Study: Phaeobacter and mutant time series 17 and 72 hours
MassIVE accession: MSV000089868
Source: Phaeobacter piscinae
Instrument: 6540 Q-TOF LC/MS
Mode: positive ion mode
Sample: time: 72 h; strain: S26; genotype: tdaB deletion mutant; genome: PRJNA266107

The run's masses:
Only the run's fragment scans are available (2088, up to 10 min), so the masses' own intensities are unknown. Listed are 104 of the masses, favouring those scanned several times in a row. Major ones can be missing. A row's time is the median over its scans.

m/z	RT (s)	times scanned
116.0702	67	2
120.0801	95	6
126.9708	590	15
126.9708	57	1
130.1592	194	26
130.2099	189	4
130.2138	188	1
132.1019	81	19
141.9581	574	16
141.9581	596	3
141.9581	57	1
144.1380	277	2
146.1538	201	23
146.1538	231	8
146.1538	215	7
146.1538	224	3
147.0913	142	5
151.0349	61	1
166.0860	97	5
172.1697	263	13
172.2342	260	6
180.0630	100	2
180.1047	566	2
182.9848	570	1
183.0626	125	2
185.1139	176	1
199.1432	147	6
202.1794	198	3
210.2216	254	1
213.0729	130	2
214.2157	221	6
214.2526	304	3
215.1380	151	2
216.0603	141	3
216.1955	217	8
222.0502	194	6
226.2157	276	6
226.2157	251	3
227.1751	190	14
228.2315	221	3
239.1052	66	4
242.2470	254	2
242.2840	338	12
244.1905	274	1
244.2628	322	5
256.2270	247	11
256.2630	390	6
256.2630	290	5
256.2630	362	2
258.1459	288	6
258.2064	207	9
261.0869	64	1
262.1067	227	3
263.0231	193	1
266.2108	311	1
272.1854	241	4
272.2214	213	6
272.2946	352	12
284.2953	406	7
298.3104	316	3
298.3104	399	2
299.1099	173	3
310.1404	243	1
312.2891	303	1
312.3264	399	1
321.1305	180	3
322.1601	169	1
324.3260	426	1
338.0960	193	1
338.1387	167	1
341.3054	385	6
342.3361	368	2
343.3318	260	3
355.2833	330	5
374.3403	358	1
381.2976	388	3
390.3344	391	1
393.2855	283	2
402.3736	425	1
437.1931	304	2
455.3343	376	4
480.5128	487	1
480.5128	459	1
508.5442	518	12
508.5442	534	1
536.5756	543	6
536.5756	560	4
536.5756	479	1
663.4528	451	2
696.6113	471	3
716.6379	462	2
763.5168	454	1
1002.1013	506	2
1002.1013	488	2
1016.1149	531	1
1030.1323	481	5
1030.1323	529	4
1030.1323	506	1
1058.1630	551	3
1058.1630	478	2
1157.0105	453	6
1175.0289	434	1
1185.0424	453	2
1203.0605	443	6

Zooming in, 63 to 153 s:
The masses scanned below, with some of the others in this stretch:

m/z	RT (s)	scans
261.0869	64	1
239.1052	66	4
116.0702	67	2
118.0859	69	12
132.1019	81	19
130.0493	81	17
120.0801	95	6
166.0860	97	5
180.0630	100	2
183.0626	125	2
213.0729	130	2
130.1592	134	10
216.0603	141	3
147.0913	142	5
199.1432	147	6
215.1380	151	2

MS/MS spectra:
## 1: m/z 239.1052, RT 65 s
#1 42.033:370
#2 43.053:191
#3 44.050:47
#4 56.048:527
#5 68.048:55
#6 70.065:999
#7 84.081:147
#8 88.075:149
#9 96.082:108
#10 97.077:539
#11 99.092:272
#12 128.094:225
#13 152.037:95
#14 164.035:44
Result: Tentative: 4-(2-Hydroxyethyl)-1-piperazineethanesulfonic acid (C8H18N2O4S, [M+H]+), O=S(=O)([O-])CCN1CC[NH+](CCO)CC1, or a close isomer. Class: Organoheterocyclic compounds / Diazinanes.

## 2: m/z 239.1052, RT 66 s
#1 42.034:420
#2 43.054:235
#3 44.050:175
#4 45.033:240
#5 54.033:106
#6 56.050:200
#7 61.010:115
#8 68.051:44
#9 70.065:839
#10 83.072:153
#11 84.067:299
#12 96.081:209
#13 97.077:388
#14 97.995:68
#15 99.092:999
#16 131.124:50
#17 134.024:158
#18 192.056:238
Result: C8H18N2O4S, [M+H]+: 4-(2-Hydroxyethyl)-1-piperazineethanesulfonic acid or an isomer (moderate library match). C(CO)[NH+]1CCN(CCS(=O)(=O)[O-])CC1

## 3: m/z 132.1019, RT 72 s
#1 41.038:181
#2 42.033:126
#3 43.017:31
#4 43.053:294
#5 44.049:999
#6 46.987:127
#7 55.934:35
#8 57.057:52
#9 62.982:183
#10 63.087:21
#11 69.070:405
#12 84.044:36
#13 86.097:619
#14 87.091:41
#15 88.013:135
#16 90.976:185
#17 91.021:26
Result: C6H13NO2, [M+H]+: Leucine or an isomer (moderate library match). CC(C)CC(N)C(=O)O. Class: Organic acids and derivatives > Carboxylic acids and derivatives.

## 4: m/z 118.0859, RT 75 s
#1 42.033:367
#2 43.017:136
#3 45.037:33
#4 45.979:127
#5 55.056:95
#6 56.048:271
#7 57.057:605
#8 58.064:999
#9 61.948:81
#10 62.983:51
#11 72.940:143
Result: Ion formula C5H12NO2+; adduct and structure open. Estimated probability 0.92.

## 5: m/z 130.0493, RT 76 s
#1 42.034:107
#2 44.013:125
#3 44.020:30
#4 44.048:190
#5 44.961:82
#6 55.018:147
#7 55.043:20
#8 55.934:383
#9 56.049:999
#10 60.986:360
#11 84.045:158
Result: Ion C5H8NO3+, likely [M+H]+ of C5H7NO3; structure open. Estimated probability 0.95.
Possible structures (probability): Pyroglutamic acid, O=C1CCC(C(=O)O)N1 as [M+H]+ (0.47); glutamic acid, NC(CCC(=O)O)C(=O)O as [M+H-H2O]+ (0.13); 2-amino-3-oxopent-4-enoic acid, C=CC(=O)C(N)C(=O)O as [M+H]+ (0.03); other (0.37)

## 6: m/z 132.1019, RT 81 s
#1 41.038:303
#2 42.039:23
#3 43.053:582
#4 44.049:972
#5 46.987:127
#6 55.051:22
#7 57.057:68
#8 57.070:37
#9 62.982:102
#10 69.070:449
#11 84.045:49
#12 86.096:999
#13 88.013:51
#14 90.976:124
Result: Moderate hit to Leucine, CC(C)CC(N)C(=O)O; C6H13NO2 as [M+H]+. The formula is firmer than the structure. The isomer Norleucine (CCCCC(N)C(=O)O) fits about as well. Class: Carboxylic acids and derivatives.

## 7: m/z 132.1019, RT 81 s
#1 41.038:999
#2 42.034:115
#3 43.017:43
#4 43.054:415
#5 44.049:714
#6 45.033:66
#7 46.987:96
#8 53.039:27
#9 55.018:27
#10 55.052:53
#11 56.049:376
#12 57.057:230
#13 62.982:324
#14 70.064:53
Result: Ion C6H14NO2+, likely [M+H]+ of C6H13NO2; structure open. Estimated probability 0.99. Likely class: Carboxylic acids and derivatives.
Possible structures for C6H13NO2 [M+H]+ (probability): Leucine, CC(C)CC(N)C(=O)O (0.40); Isoleucine, CCC(C)C(N)C(=O)O (0.20); other (0.40)

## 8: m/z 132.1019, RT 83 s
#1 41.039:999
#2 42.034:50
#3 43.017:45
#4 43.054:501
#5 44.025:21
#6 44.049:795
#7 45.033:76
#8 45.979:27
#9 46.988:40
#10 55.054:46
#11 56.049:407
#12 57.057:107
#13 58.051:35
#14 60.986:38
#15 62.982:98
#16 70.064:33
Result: Ion C6H14NO2+, likely [M+H]+ of C6H13NO2; structure open. Estimated probability 0.99.
Possible structures for C6H13NO2 [M+H]+ (probability): Leucine, CC(C)CC(N)C(=O)O (0.40); Isoleucine, CCC(C)C(N)C(=O)O (0.20); other (0.40)

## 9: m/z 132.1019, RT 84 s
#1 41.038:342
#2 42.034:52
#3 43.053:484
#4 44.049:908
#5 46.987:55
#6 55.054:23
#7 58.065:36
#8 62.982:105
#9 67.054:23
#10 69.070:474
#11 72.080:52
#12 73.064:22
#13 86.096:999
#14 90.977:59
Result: C6H13NO2, [M+H]+: Leucine or an isomer (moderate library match). C(C(C)C)C(N)C(=O)O The isomer Isoleucine (CCC(C)C(N)C(=O)O) fits about as well. Belongs to Carboxylic acids and derivatives.

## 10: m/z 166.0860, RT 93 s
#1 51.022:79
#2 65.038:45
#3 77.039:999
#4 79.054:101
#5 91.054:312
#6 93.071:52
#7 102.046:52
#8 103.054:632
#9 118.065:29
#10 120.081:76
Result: [M+H]+, C9H11NO2, NC(Cc1ccccc1)C(=O)O, Phenylalanine [level 2]. (Organic acids and derivatives / Carboxylic acids and derivatives)

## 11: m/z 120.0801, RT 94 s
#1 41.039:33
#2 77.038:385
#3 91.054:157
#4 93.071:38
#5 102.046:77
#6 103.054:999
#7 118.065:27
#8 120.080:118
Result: Ion formula C8H10N+; adduct and structure open. Estimated probability 1.00.

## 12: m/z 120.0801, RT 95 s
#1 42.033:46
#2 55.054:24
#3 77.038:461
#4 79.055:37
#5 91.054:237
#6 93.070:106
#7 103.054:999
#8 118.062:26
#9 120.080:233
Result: Ion formula C8H10N+; adduct and structure open. Possibly formed in the source. Estimated probability 1.00.

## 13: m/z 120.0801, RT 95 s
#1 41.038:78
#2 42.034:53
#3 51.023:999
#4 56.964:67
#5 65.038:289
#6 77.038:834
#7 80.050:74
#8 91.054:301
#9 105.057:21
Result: Ion formula C8H10N+; adduct and structure open. Estimated probability 0.92. Likely class: Benzene and substituted derivatives. Possibly formed in the source.

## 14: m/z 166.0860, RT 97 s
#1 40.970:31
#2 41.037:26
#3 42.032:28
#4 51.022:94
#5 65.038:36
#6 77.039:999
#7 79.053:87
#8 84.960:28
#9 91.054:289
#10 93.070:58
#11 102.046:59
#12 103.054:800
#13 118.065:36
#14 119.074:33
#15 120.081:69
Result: Neutral formula C9H11NO2 ([M+H]+); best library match Phenylalanine, SMILES NC(Cc1ccccc1)C(=O)O. Class: Organic acids and derivatives / Carboxylic acids and derivatives.

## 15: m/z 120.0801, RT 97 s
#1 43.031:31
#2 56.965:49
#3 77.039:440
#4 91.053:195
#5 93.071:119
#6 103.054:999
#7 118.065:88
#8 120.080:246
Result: Ion formula C8H10N+; adduct and structure open. Estimated probability 1.00.

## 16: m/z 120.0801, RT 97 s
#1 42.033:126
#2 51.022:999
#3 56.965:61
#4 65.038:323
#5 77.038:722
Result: Ion formula C8H10N+; adduct and structure open. Estimated probability 0.92. Likely class: Benzene and substituted derivatives. Possibly formed in the source.

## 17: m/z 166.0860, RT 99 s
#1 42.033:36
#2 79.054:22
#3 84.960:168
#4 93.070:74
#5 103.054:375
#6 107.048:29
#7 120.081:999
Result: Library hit: Phenylalanine; C9H11NO2; [M+H]+; NC(Cc1ccccc1)C(=O)O.

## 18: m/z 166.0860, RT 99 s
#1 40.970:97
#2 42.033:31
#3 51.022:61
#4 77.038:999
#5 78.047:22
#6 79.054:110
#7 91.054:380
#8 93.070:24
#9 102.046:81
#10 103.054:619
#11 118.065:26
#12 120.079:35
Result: [M+H]+ of Phenylalanine (C9H11NO2); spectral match. NC(Cc1ccccc1)C(=O)O

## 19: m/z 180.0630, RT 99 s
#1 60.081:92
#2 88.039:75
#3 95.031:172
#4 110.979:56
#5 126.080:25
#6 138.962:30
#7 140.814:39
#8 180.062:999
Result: Low-mass fragments fit 88.039 C3H6NO2+, 60.081 C3H10N+. No confident formula. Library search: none.

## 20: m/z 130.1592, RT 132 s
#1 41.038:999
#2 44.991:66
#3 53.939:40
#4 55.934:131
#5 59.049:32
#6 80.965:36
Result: Ion formula C8H20N+; adduct and structure open. Estimated probability 0.98. Likely class: Organonitrogen compounds.

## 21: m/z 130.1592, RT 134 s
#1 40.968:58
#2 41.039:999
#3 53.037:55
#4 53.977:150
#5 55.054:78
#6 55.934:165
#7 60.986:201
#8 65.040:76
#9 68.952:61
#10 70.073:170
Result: Ion formula C8H20N+; adduct and structure open. Estimated probability 0.98. Likely class: Organonitrogen compounds.

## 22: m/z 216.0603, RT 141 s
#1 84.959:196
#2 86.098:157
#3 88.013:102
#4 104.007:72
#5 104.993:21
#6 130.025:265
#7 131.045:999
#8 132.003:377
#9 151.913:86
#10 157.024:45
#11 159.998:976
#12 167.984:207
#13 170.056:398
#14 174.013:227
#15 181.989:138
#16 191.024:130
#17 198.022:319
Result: Best formula C7H9N3O5 as [M+H]+; not identified further.

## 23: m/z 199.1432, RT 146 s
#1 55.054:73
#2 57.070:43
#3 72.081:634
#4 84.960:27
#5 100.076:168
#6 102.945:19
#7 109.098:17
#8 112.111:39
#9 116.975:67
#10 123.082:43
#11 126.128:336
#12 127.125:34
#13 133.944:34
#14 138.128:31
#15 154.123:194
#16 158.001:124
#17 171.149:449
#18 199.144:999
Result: Ion formula C10H19N2O2+; adduct and structure open. Estimated probability 1.00.

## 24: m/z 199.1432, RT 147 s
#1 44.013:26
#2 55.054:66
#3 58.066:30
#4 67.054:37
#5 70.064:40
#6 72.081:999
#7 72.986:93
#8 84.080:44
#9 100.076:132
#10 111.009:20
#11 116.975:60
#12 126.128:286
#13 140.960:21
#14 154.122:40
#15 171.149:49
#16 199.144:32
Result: Ion formula probably C10H19N2O2+. Estimated probability 0.79.

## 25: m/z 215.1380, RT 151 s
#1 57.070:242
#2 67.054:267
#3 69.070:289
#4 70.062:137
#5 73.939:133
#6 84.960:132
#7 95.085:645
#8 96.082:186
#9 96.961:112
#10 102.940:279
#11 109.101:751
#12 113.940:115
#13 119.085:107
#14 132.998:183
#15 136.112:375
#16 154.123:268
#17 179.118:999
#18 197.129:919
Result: Ion C10H19N2O3+, likely [M+H]+ of C10H18N2O3; structure open. Estimated probability 0.94.

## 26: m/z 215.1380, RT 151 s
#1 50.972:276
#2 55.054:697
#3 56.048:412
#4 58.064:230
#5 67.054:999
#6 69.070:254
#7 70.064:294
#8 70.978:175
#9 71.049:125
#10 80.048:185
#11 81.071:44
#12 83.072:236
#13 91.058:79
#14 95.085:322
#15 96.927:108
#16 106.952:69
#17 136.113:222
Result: C10H18N2O3, seen as [M+H]+; assigned to Dethiobiotin, CC1NC(=O)NC1CCCCCC(=O)O. Estimated probability 0.94. Likely class: Fatty Acyls.
Possible structures for C10H18N2O3 [M+H]+ (probability): Dethiobiotin, CC1NC(=O)NC1CCCCCC(=O)O (0.94); other (0.06)

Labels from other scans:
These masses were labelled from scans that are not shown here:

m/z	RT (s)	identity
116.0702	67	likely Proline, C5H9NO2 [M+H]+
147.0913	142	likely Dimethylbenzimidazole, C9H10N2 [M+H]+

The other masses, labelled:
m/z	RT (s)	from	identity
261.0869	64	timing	probably [M+Na]+ of the molecule that gives 239.1052 (C8H18N2O4S), usually a lab contaminant
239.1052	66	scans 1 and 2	tentatively 4-(2-Hydroxyethyl)-1-piperazineethanesulfonic acid or an isomer, C8H18N2O4S [M+H]+, usually a lab contaminant
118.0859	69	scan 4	C5H12NO2+
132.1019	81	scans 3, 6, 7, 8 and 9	tentatively Leucine or an isomer, C6H13NO2 [M+H]+
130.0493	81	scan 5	probably C5H7NO3 [M+H]+
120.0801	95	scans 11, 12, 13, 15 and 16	C8H10N+
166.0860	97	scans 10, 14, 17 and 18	putatively Phenylalanine, C9H11NO2 [M+H]+
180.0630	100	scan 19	unlabelled
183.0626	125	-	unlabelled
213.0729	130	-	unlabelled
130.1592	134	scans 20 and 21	C8H20N+
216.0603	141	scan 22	probably C7H9N3O5 [M+H]+
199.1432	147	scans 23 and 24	C10H19N2O2+
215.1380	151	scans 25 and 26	Dethiobiotin, C10H18N2O3 [M+H]+

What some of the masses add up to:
- At 66 s, 2 masses probably come from one molecule, tentatively 4-(2-Hydroxyethyl)-1-piperazineethanesulfonic acid or an isomer (C8H18N2O4S), usually a lab contaminant: 239.1052 [M+H]+ and 261.0869 [M+Na]+.